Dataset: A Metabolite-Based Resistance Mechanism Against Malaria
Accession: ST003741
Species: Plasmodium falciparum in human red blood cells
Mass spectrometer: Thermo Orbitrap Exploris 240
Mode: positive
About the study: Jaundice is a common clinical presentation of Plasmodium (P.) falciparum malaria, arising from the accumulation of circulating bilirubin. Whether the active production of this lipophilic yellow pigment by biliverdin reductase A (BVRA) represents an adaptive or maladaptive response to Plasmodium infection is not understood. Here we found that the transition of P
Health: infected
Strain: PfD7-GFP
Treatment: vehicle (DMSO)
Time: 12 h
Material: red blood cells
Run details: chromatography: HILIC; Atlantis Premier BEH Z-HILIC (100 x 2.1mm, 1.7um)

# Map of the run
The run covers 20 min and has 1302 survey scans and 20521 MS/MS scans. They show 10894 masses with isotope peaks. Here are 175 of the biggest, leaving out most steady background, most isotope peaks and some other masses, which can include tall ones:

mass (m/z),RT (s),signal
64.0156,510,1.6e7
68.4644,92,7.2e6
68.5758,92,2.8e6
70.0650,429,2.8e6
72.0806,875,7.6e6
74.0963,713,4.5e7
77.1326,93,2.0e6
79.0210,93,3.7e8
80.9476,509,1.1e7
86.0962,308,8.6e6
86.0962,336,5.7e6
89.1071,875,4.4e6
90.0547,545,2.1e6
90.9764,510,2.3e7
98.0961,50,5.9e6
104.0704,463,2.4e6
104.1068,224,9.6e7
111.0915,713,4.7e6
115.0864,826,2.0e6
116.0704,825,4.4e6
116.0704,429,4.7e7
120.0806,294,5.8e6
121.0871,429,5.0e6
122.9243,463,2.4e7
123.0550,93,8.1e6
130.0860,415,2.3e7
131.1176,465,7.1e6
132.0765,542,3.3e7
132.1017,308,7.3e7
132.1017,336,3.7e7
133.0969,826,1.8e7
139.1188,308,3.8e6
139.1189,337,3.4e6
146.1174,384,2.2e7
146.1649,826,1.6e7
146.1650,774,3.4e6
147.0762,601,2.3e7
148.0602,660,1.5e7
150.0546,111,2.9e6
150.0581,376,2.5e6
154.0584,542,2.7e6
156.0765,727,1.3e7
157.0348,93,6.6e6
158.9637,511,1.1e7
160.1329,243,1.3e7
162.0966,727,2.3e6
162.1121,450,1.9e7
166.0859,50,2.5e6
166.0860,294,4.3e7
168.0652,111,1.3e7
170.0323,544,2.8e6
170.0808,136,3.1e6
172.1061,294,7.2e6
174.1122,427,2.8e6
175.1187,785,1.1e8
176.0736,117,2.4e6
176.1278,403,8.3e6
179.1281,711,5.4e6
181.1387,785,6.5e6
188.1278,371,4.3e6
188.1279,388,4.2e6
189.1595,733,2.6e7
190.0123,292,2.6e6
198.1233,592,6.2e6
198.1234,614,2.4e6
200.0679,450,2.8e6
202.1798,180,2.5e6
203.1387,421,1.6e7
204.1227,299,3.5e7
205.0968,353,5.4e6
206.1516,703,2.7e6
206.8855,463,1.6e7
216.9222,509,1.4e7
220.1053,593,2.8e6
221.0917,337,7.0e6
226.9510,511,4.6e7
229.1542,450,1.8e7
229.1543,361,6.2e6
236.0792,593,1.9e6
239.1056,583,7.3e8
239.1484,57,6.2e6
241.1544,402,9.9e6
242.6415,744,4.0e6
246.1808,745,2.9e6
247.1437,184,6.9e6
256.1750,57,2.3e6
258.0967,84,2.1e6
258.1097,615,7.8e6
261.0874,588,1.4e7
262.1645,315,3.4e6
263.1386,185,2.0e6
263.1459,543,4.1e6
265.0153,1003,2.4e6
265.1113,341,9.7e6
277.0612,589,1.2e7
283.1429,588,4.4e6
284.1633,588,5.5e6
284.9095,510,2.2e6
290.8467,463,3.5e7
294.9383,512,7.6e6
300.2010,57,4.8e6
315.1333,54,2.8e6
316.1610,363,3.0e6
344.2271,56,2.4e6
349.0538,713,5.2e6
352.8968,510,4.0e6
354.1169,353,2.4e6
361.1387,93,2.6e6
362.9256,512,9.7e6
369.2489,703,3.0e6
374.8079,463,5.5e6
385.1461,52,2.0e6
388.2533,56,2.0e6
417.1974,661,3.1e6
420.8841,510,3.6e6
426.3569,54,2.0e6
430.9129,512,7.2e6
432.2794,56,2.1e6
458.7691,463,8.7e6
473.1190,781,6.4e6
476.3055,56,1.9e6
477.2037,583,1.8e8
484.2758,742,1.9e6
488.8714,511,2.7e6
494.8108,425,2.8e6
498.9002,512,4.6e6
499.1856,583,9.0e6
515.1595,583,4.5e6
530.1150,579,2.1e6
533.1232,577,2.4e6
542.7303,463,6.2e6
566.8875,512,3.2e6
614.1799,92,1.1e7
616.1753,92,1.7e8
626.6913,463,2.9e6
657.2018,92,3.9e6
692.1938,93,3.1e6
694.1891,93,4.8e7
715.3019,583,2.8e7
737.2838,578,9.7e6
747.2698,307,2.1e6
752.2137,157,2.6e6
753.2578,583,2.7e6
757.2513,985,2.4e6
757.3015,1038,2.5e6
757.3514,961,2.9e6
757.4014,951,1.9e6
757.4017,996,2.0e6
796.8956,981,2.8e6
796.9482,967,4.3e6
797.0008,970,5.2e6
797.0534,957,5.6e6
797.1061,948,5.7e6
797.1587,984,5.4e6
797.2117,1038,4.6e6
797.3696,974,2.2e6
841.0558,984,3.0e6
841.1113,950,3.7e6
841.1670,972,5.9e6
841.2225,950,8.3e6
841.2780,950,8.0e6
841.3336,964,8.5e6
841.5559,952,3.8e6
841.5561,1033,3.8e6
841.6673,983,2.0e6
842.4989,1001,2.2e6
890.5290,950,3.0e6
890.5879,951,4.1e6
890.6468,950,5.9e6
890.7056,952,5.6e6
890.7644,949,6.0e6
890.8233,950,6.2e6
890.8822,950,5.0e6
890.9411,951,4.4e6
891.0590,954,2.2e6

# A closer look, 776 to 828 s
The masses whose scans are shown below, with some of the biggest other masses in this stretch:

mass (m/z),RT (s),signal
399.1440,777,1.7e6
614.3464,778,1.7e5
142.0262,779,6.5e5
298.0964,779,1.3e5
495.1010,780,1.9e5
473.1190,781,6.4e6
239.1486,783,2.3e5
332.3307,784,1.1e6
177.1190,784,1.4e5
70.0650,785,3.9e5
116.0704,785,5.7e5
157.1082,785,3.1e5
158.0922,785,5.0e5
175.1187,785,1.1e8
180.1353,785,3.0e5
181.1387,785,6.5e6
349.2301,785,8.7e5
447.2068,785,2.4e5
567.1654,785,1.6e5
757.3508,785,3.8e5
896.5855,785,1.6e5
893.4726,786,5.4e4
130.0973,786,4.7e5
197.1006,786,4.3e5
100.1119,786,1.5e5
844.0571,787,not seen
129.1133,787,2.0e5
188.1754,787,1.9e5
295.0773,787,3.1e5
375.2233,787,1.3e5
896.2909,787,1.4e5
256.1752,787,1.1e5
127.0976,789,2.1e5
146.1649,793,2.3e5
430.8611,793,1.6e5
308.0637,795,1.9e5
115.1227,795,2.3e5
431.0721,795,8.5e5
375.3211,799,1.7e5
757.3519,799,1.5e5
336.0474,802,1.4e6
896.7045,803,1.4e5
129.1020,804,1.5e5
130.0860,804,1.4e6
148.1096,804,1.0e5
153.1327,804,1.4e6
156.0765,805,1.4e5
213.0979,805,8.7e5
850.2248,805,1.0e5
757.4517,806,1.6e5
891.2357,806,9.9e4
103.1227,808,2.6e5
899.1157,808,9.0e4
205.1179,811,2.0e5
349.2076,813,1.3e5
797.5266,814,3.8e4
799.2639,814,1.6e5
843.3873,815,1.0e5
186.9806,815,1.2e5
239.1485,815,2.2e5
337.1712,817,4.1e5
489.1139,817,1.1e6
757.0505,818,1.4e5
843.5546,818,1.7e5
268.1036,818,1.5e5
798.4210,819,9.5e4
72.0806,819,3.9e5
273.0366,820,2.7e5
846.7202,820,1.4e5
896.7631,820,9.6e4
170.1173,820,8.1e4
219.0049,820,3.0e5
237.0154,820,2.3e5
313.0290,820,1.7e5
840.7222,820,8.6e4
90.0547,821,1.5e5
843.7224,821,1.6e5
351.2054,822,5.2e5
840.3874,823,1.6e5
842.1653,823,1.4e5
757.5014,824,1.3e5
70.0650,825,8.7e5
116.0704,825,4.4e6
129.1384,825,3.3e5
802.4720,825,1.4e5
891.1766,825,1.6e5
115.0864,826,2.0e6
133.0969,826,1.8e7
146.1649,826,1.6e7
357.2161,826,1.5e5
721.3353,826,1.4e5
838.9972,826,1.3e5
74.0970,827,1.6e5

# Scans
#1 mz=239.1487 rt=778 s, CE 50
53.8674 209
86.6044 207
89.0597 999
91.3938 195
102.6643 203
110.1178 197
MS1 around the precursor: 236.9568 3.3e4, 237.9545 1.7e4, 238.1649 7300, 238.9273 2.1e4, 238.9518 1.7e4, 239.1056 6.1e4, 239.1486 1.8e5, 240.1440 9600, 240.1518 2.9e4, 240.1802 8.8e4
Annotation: Composition C10H23O6+; not identified further. This scan alone may not settle the call.

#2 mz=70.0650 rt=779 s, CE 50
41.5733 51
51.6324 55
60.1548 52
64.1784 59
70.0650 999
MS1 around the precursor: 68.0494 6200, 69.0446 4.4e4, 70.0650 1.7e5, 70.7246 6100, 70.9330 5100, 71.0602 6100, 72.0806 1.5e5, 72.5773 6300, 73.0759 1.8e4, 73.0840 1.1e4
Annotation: Tentative composition C4H8N+. This scan alone may not settle the call.

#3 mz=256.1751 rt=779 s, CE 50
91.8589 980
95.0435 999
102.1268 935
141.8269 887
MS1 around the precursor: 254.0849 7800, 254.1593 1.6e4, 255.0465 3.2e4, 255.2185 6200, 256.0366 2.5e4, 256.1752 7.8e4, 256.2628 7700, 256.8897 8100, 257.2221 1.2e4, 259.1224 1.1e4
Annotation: Tentative composition C10H26NO6+. Another ion of the same compound would help confirm this. Some main peaks are unassigned, so the spectrum may be mixed.

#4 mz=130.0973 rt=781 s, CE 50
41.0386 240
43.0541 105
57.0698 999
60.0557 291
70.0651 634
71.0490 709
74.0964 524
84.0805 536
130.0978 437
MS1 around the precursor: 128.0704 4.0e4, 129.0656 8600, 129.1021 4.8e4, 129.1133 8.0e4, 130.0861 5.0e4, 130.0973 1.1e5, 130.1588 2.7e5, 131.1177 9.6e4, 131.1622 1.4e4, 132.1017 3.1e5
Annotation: Composition C5H12N3O+; not identified further. May be an in-source fragment.
Peak assignments:
- m/z 41.0386 C3H5+ (C2H7N3O lost)
- m/z 43.0541 C3H7+ (C2H5N3O lost)
- m/z 57.0698 C4H9+ (CH3N3O lost)
- m/z 70.0651 C4H8N+ (CH4N2O lost)
- m/z 71.0490 C4H7O+ (CH5N3 lost)
- m/z 74.0964 C4H12N+ (CN2O lost)
- m/z 130.0978 precursor

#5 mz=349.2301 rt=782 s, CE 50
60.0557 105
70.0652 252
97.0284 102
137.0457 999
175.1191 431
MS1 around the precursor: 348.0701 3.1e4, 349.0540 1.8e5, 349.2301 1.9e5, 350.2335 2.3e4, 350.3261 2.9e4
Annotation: Composition C12H29N8O4+; not identified further.
Peak assignments:
- m/z 70.0652 C4H8N+
- m/z 97.0284 C5H5O2+
- m/z 137.0457 C5H5N4O+
- m/z 175.1191 C6H15N4O2+ (C6H14N4O2 lost)

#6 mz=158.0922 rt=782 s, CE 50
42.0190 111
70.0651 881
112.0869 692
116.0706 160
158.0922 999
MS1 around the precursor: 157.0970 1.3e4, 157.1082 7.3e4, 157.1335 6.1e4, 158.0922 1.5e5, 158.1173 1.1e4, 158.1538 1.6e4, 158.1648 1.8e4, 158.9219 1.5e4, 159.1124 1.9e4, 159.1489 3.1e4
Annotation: Likely formula C6H11N3O2 ([M+H]+, ion C6H12N3O2+). Likely class: Carboxylic acids and derivatives.
Possible structures for C6H11N3O2 [M+H]+ (probability):
- 2-amino-5-(cyanoamino)pentanoic acid, N#CNCCCC(N)C(=O)O, p=0.30
- NC1=NCCCC(C(=O)O)N1, p=0.23
- 2-amino-2-(propyliminomethylimino)acetic acid, CCCN=CN=C(N)C(=O)O, p=0.04
- not listed, p=0.43
Peak assignments:
- m/z 70.0651 C4H8N+ (C2H4N2O2 lost)
- m/z 112.0869 C5H10N3+ (CH2O2 lost)
- m/z 116.0706 C5H10NO2+ (CH2N2 lost)
- m/z 158.0922 precursor

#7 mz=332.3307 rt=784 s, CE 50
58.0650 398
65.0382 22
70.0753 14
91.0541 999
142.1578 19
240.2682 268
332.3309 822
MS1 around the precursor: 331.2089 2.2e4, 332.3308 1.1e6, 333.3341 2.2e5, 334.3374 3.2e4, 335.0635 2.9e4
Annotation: Composition C23H42N+; not identified further.
Peak assignments:
- m/z 58.0650 C3H8N+
- m/z 91.0541 C7H7+
- m/z 240.2682 C16H34N+ (C7H8 lost)
- m/z 332.3309 precursor

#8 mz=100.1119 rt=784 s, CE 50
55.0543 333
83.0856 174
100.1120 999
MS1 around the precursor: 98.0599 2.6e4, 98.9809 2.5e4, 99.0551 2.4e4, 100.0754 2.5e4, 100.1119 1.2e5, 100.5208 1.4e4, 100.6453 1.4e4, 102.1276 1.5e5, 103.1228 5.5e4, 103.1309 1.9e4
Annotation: Composition C6H14N+; not identified further.
Peak assignments:
- m/z 55.0543 C4H7+ (C2H7N lost)
- m/z 83.0856 C6H11+ (NH3 lost)
- m/z 100.1120 precursor

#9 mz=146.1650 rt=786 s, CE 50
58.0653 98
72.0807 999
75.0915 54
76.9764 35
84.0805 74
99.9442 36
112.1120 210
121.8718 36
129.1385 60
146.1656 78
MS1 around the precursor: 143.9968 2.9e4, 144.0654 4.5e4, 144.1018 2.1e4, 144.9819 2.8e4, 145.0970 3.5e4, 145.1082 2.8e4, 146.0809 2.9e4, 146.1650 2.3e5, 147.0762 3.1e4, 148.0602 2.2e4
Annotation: C7H19N3, seen as [M+H]+. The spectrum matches spermidine, NCCCCNCCCN (MSI level 2).
Peak assignments:
- m/z 58.0653 C3H8N+ (C4H12N2 lost)
- m/z 72.0807 C4H10N+ (piece *CCCCN)
- m/z 75.0915 C3H11N2+ (C4H9N lost)
- m/z 129.1385 C7H17N2+ (NH3 lost)
- m/z 146.1656 precursor

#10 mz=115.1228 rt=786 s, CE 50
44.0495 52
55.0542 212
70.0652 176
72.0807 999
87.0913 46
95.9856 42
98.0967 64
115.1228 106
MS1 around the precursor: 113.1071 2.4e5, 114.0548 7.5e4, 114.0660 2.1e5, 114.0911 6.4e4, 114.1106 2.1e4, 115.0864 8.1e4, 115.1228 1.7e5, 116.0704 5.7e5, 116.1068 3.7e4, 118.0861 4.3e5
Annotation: Composition C6H15N2+; not identified further.
Peak assignments:
- m/z 44.0495 C2H6N+ (C4H9N lost)
- m/z 55.0542 C4H7+ (C2H8N2 lost)
- m/z 70.0652 C4H8N+ (C2H7N lost)
- m/z 72.0807 C4H10N+ (C2H5N lost)
- m/z 87.0913 C4H11N2+ (C2H4 lost)
- m/z 98.0967 C6H12N+ (NH3 lost)
- m/z 115.1228 precursor

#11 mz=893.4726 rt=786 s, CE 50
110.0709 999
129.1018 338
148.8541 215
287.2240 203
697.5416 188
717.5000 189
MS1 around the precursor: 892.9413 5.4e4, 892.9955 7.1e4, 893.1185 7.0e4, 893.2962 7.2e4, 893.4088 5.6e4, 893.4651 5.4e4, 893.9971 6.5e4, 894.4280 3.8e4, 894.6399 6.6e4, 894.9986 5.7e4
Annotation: Fragments with one fitting formula: 129.1018 C6H13N2O+, 110.0709 C5H8N3+. The spectrum may be mixed.

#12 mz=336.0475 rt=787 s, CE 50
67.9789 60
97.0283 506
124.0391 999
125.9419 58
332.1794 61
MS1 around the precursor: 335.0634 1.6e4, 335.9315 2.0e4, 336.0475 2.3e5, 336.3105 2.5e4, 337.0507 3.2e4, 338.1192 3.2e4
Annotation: nicotinate mononucleotide, O=C([O-])c1ccc[n+](C2OC(COP(=O)(O)O)C(O)C2O)c1; C11H14NO9P, [M+H]+. No standard was run.
Possible structures for C11H14NO9P [M+H]+ (probability):
- nicotinate mononucleotide, O=C([O-])c1ccc[n+](C2OC(COP(=O)(O)O)C(O)C2O)c1, p=0.92
- not listed, p=0.08
Peak assignments:
- m/z 97.0283 C5H5O2+
- m/z 124.0391 C6H6NO2+ (piece *[n+]1cccc(C(=O)[O-])c1)

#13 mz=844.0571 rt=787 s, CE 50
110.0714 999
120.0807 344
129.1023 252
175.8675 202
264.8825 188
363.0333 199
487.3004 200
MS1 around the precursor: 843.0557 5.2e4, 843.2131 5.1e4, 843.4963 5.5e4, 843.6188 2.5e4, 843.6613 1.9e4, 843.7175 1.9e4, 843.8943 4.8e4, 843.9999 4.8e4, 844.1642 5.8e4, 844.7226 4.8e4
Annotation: Fragments with one fitting formula: 129.1023 C6H13N2O+, 120.0807 C8H10N+, 110.0714 C5H8N3+.

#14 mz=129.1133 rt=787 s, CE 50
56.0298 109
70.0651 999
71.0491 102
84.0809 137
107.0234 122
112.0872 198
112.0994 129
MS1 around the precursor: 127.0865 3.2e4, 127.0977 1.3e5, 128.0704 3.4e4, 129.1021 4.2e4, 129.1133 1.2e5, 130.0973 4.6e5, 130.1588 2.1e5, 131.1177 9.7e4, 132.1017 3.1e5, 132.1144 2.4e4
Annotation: Likely formula C5H12N4 ([M+H]+, ion C5H13N4+).
Possible structures for C5H12N4 [M+H]+ (probability):
- N=CCCCNC(=N)N (in silico), p=0.15
- not listed, p=0.85
Peak assignments:
- m/z 70.0651 C4H8N+ (CH5N3 lost)
- m/z 112.0872 C5H10N3+ (NH3 lost)

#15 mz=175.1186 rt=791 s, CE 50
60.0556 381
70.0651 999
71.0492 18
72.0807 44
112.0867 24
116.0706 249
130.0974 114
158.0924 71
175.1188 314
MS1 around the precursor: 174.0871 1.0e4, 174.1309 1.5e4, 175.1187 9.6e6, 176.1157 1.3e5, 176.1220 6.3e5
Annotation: Arginine, C6H14N4O2, [M+H]+, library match (level 2). SMILES N=C(N)NCCCC(N)C(=O)O.
Peak assignments:
- m/z 70.0651 C4H8N+ (C2H7N3O2 lost)
- m/z 71.0492 C4H7O+ (C2H8N4O lost)
- m/z 72.0807 C4H10N+ (C2H5N3O2 lost)
- m/z 112.0867 C5H10N3+ (CH5NO2 lost)
- m/z 116.0706 C5H10NO2+ (piece *CCCC(N)C(=O)O)
- m/z 130.0974 C5H12N3O+ (CH3NO lost)
- m/z 158.0924 C6H12N3O2+ (NH3 lost)
- m/z 175.1188 precursor

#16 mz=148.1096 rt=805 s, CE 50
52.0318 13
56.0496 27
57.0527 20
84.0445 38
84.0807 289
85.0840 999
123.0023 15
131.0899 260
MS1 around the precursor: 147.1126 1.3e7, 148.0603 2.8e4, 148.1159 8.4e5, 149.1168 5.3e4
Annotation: Tentative composition C8H15NNa+. Another ion of the same compound would help confirm this. Some main peaks are unassigned, so the spectrum may be mixed. The spectrum may be mixed.

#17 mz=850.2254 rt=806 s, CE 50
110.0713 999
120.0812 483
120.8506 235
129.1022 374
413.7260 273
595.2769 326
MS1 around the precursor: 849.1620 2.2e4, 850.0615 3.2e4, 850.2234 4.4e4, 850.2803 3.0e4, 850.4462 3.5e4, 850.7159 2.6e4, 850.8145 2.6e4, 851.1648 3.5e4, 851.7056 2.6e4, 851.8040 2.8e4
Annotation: Fragments with one fitting formula: 129.1022 C6H13N2O+, 110.0713 C5H8N3+. The spectrum may be mixed.

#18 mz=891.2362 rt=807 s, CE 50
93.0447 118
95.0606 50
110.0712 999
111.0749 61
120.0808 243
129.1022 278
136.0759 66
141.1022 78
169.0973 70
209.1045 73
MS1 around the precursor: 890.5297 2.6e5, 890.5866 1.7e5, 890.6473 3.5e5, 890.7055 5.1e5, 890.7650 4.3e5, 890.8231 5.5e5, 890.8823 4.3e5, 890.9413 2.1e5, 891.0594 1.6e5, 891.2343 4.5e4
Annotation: Fragments with one fitting formula: 169.0973 C8H13N2O2+, 141.1022 C7H13N2O+, 136.0759 C8H10NO+, 129.1022 C6H13N2O+, 120.0808 C8H10N+, 110.0712 C5H8N3+, 95.0606 C5H7N2+, 93.0447 C5H5N2+. The spectrum may be mixed.

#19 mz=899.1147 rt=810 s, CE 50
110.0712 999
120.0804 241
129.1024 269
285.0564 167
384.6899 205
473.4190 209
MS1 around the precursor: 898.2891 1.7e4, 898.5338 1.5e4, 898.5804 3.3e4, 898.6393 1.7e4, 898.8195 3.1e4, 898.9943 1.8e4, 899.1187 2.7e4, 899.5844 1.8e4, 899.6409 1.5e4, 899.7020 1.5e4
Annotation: Fragments with one fitting formula: 129.1024 C6H13N2O+, 120.0804 C8H10N+, 110.0712 C5H8N3+. The spectrum may be mixed.

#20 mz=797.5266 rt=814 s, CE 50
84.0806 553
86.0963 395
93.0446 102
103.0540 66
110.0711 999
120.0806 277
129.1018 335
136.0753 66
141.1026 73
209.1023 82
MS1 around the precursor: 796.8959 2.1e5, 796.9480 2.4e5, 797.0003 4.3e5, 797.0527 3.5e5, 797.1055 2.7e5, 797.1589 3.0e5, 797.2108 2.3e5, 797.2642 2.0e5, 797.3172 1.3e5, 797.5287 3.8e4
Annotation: Fragments with one fitting formula: 136.0753 C8H10NO+, 129.1018 C6H13N2O+, 120.0806 C8H10N+, 110.0711 C5H8N3+, 103.0540 C8H7+, 93.0446 C5H5N2+, 86.0963 C5H12N+, 84.0806 C5H10N+. The spectrum may be mixed.

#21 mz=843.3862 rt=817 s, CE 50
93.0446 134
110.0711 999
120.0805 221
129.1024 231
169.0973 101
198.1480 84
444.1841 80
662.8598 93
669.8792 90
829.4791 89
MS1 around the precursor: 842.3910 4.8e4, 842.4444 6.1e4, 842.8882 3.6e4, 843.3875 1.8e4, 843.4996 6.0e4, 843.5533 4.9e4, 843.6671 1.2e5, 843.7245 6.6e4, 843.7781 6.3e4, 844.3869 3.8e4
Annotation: Fragments with one fitting formula: 169.0973 C8H13N2O2+, 129.1024 C6H13N2O+, 120.0805 C8H10N+, 110.0711 C5H8N3+, 93.0446 C5H5N2+. The spectrum may be mixed.

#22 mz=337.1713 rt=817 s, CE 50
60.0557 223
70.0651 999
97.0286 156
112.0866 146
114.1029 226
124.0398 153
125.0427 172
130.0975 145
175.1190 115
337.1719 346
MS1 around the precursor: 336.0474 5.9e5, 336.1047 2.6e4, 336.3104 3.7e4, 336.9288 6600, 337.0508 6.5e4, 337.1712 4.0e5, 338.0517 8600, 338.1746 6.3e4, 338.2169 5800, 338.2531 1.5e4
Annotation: Likely formula C12H24N4O7 ([M+H]+, ion C12H25N4O7+).
Possible structures for C12H24N4O7 [M+H]+ (probability):
- NC(N)=NCCCC(NCC(=O)C(O)C(O)C(O)CO)C(=O)O, p=0.04
- N2-Fructopyranosylarginine, N=C(N)NCCCC(NCC1(O)OCC(O)C(O)C1O)C(=O)O, p=0.04
- NC(N)=NCCCC(N)C(=O)OCC1OC(O)C(O)C(O)C1O, p=0.04
- not listed, p=0.88
Peak assignments:
- m/z 70.0651 C4H8N+
- m/z 97.0286 C5H5O2+
- m/z 112.0866 C5H10N3+
- m/z 114.1029 C5H12N3+
- m/z 124.0398 C6H6NO2+
- m/z 130.0975 C5H12N3O+
- m/z 175.1190 C6H15N4O2+ (C6H10O5 lost)
- m/z 337.1719 precursor

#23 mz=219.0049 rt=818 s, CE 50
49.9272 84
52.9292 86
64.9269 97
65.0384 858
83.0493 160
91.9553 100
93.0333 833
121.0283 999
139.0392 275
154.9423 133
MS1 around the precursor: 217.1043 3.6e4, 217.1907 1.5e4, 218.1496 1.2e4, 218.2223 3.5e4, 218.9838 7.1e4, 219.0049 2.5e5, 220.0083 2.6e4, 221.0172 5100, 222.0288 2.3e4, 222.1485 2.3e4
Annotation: Composition C7H8O6P+; not identified further.
Peak assignments:
- m/z 65.0384 C5H5+ (C2H3O6P lost)
- m/z 83.0493 C5H7O+ (C2HO5P lost)
- m/z 93.0333 C6H5O+ (CH3O5P lost)
- m/z 121.0283 C7H5O2+ (H3PO4 lost)
- m/z 139.0392 C7H7O3+ (HPO3 lost)

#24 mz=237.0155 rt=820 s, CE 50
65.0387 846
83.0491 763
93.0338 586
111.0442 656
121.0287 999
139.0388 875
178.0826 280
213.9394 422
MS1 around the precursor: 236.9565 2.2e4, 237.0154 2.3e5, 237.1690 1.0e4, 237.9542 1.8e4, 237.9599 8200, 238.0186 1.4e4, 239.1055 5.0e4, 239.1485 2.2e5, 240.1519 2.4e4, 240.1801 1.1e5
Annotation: Composition C7H10O7P+; not identified further.
Possible structures (probability):
- shikimate-3-phosphate, O=C(O)C1=CC(OP(=O)(O)O)C(O)C(O)C1 as [M+H-H2O]+, p=0.24
- O=C1C=C(COP(=O)(O)O)C(O)C2OC12 as [M+H]+ (in silico), p=0.05
- not listed, p=0.71
Peak assignments:
- m/z 65.0387 C5H5+ (C2H5O7P lost)
- m/z 83.0491 C5H7O+ (C2H3O6P lost)
- m/z 93.0338 C6H5O+ (CH5O6P lost)
- m/z 111.0442 C6H7O2+ (CH3O5P lost)
- m/z 121.0287 C7H5O2+
- m/z 139.0388 C7H7O3+ (H3PO4 lost)

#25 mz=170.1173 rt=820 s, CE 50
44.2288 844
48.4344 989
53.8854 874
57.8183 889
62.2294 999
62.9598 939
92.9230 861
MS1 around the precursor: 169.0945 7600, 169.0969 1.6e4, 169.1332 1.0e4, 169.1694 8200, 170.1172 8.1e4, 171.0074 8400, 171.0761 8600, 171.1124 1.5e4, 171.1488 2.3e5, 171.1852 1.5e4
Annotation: Composition C9H16NO2+; not identified further. This scan alone may not settle the call. Some main peaks are unassigned, so the spectrum may be mixed.

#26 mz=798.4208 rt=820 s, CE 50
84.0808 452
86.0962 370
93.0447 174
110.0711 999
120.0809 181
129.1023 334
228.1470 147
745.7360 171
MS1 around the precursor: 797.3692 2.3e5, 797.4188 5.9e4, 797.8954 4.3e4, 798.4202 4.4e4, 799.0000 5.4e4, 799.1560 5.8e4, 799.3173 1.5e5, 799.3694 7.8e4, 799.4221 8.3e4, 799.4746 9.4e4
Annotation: Fragments with one fitting formula: 129.1023 C6H13N2O+, 120.0809 C8H10N+, 110.0711 C5H8N3+, 93.0447 C5H5N2+, 86.0962 C5H12N+, 84.0808 C5H10N+. The spectrum may be mixed.

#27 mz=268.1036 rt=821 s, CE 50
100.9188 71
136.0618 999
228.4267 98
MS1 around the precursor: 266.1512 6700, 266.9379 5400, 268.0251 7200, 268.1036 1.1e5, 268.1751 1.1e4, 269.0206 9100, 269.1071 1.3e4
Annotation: Composition C10H14N5O4+; not identified further. This scan alone may not settle the call.
Possible structures for C10H13N5O4 [M+H]+ (probability):
- 2-(hydroxymethyl)-5-(2-imino-1H-purin-9-yl)oxolane-3,4-diol, N=c1nc2c(c[nH]1)ncn2C1OC(CO)C(O)C1O, p=0.14
- Adenosine, Nc1ncnc2c1ncn2C1OC(CO)C(O)C1O, p=0.04
- 2-(6-aminopurin-9-yl)oxane-3,4,5-triol, Nc1ncnc2c1ncn2C1OCC(O)C(O)C1O, p=0.04
- not listed, p=0.78
Peak assignments:
- m/z 136.0618 C5H6N5+ (C5H8O4 lost)

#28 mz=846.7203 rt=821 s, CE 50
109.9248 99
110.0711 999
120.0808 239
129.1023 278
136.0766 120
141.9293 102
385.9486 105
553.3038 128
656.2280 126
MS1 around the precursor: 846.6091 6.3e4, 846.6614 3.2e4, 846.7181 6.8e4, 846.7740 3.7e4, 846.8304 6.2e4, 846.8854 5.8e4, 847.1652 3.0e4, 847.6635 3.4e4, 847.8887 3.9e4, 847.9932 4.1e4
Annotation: Fragments with one fitting formula: 129.1023 C6H13N2O+, 120.0808 C8H10N+, 110.0711 C5H8N3+. The spectrum may be mixed.

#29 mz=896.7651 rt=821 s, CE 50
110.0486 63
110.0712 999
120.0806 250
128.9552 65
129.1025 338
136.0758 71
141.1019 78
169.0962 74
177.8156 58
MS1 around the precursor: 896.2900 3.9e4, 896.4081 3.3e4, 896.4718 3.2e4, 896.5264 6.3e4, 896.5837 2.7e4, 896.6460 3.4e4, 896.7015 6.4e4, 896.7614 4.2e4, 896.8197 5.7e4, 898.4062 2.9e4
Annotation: Fragments with one fitting formula: 141.1019 C7H13N2O+, 136.0758 C8H10NO+, 129.1025 C6H13N2O+, 120.0806 C8H10N+, 110.0712 C5H8N3+. The spectrum may be mixed.

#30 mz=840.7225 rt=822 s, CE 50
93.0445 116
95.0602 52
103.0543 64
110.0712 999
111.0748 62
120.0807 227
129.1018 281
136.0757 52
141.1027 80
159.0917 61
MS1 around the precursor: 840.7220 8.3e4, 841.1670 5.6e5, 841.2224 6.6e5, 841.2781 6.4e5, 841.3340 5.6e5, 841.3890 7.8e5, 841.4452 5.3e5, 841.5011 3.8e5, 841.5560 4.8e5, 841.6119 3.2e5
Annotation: Fragments with one fitting formula: 159.0917 C10H11N2+, 136.0757 C8H10NO+, 129.1018 C6H13N2O+, 120.0807 C8H10N+, 110.0712 C5H8N3+, 103.0543 C8H7+, 95.0602 C5H7N2+, 93.0445 C5H5N2+. The spectrum may be mixed.

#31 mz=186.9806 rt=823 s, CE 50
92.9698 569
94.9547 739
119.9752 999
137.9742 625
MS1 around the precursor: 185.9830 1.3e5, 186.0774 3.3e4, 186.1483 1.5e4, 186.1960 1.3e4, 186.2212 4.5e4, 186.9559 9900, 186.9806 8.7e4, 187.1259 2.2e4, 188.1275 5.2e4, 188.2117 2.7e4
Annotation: Likely inorganic or metal-containing ion.

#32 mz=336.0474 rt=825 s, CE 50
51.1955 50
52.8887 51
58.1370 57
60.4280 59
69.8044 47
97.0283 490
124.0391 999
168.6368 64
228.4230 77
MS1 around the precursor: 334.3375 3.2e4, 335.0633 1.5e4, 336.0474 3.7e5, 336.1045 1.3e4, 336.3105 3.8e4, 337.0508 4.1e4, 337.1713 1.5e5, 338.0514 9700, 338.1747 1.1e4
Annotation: nicotinate mononucleotide, O=C([O-])c1ccc[n+](C2OC(COP(=O)(O)O)C(O)C2O)c1; C11H14NO9P, [M+H]+. No standard was run.
Possible structures for C11H14NO9P [M+H]+ (probability):
- nicotinate mononucleotide, O=C([O-])c1ccc[n+](C2OC(COP(=O)(O)O)C(O)C2O)c1, p=0.95
- not listed, p=0.05
Peak assignments:
- m/z 97.0283 C5H5O2+
- m/z 124.0391 C6H6NO2+ (piece *[n+]1cccc(C(=O)[O-])c1)

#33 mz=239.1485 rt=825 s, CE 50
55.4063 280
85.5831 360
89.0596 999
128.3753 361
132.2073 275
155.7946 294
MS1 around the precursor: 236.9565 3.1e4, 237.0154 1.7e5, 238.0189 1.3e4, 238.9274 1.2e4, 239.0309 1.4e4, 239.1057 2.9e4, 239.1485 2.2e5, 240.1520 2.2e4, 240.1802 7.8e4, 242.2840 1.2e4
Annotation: Composition C10H23O6+; not identified further. This scan alone may not settle the call. Some main peaks are unassigned, so the spectrum may be mixed.

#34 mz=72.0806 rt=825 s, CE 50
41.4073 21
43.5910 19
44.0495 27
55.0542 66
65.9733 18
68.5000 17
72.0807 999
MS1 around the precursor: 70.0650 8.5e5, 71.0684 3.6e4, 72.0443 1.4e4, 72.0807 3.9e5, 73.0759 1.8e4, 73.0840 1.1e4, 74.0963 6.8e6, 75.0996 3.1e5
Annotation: Composition C4H10N+; not identified further. May be an in-source fragment.
Peak assignments:
- m/z 44.0495 C2H6N+ (C2H4 lost)
- m/z 55.0542 C4H7+ (NH3 lost)
- m/z 72.0807 precursor

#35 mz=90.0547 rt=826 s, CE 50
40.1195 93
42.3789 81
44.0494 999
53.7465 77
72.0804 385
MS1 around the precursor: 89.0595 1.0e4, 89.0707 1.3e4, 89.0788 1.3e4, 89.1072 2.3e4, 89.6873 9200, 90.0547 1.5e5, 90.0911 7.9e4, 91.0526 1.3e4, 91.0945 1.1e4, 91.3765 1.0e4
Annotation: Likely formula C3H7NO2 ([M+H]+, ion C3H8NO2+). Likely class: Carboxylic acids and derivatives.
Possible structures for C3H7NO2 [M+H]+ (probability):
- Alanine, CC(N)C(=O)O, p=0.25
- Sarcosine, CNCC(=O)O, p=0.13
- not listed, p=0.62
Peak assignments:
- m/z 44.0494 C2H6N+ (CH2O2 lost)

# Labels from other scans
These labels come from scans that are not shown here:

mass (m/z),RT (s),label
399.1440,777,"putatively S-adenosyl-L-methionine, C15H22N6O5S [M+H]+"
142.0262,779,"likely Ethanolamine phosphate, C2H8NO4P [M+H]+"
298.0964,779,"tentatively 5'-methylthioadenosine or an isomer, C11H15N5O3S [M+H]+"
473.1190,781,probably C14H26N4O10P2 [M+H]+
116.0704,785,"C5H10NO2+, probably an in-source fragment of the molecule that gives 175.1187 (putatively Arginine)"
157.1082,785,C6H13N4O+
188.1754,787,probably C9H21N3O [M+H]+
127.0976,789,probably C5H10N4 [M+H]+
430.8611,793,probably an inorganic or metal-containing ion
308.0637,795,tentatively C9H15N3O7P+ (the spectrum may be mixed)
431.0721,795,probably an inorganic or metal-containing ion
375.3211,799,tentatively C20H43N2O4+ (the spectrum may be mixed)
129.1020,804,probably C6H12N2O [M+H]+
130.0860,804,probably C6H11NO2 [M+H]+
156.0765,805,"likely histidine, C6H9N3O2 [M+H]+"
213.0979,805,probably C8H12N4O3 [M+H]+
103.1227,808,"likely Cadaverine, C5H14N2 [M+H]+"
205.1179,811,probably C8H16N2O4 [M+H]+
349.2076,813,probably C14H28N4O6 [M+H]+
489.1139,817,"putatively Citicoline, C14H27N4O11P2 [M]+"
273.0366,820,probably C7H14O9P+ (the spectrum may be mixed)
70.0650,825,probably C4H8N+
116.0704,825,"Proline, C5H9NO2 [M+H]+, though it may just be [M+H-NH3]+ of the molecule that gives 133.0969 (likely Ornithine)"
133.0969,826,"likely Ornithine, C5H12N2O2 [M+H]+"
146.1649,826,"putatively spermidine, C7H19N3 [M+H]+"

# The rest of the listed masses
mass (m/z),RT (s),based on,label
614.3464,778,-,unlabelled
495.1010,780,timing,probably [M+Na]+ of the molecule that gives 473.1190 (C14H26N4O10P2)
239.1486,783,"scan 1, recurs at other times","probably C10H23O6+ (perhaps background, or a peak's tail)"
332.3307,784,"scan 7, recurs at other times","C23H42N+ (perhaps background, or a peak's tail)"
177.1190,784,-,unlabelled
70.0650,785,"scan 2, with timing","C4H8N+, probably an in-source fragment of the molecule that gives 175.1187 (putatively Arginine)"
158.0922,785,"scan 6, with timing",probably [M+H-NH3]+ of the molecule that gives 175.1187 (putatively Arginine)
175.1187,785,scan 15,"putatively Arginine, C6H14N4O2 [M+H]+"
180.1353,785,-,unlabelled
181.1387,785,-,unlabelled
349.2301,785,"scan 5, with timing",probably [2M+H]+ of the molecule that gives 175.1187 (putatively Arginine)
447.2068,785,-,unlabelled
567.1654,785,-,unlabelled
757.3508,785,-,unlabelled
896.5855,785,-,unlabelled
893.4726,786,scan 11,unlabelled
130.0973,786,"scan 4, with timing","C5H12N3O+, probably an in-source fragment of the molecule that gives 175.1187 (putatively Arginine)"
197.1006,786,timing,probably [M+Na]+ of the molecule that gives 175.1187 (putatively Arginine)
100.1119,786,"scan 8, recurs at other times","C6H14N+ (perhaps background, or a peak's tail)"
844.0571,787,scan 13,unlabelled
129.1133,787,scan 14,probably C5H12N4 [M+H]+
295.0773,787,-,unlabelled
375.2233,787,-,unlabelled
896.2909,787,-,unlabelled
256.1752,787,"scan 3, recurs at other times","tentatively C10H26NO6+ (the spectrum may be mixed) (perhaps background, or a peak's tail)"
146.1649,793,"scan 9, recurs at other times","putatively spermidine, C7H19N3 [M+H]+ (perhaps background, or a peak's tail)"
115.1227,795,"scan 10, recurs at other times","C6H15N2+ (perhaps background, or a peak's tail)"
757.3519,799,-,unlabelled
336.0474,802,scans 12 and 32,"nicotinate mononucleotide, C11H14NO9P [M+H]+"
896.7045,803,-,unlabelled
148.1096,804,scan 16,tentatively C8H15NNa+ (the spectrum may be mixed)
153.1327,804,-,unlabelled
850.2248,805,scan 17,unlabelled
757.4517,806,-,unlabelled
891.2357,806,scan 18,unlabelled
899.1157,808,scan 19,unlabelled
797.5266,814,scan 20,unlabelled
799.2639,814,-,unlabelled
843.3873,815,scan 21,unlabelled
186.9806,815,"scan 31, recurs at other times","probably an inorganic or metal-containing ion (perhaps background, or a peak's tail)"
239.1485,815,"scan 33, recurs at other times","probably C10H23O6+ (the spectrum may be mixed) (perhaps background, or a peak's tail)"
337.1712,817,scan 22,probably C12H24N4O7 [M+H]+
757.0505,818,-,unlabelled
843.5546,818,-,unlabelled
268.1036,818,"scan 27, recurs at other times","probably C10H14N5O4+ (perhaps background, or a peak's tail)"
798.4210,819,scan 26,unlabelled
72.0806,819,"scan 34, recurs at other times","C4H10N+ (perhaps background, or a peak's tail)"
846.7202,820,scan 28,unlabelled
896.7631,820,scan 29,unlabelled
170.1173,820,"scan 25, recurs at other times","probably C9H16NO2+ (the spectrum may be mixed) (perhaps background, or a peak's tail)"
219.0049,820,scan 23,C7H8O6P+
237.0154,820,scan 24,C7H10O7P+
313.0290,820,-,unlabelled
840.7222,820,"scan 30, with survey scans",probably an isotope peak of 840.2200
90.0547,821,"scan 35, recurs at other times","probably C3H7NO2 [M+H]+ (perhaps background, or a peak's tail)"
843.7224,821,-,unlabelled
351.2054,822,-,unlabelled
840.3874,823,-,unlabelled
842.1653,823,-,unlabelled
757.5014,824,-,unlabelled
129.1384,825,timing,probably [M+H-NH3]+ of the molecule that gives 146.1649 (putatively spermidine)
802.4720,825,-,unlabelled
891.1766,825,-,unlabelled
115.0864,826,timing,probably [M+H-H2O]+ of the molecule that gives 133.0969 (likely Ornithine)
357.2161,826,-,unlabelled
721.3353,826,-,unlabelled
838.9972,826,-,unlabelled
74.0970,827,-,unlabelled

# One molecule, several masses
- At 781 s, 2 masses probably come from one molecule, C14H26N4O10P2: 473.1190 [M+H]+ and 495.1010 [M+Na]+.
- At 785 s, 7 masses probably come from one molecule, putatively Arginine (C6H14N4O2): 175.1187 [M+H]+, 197.1006 [M+Na]+, 349.2301 [2M+H]+, 158.0922 [M+H-NH3]+, 70.0650 fragment, 116.0704 fragment and 130.0973 fragment.
- At 826 s, 2 masses probably come from one molecule, likely Ornithine (C5H12N2O2): 133.0969 [M+H]+ and 115.0864 [M+H-H2O]+.
- At 826 s, 2 masses probably come from one molecule, putatively spermidine (C7H19N3): 146.1649 [M+H]+ and 129.1384 [M+H-NH3]+.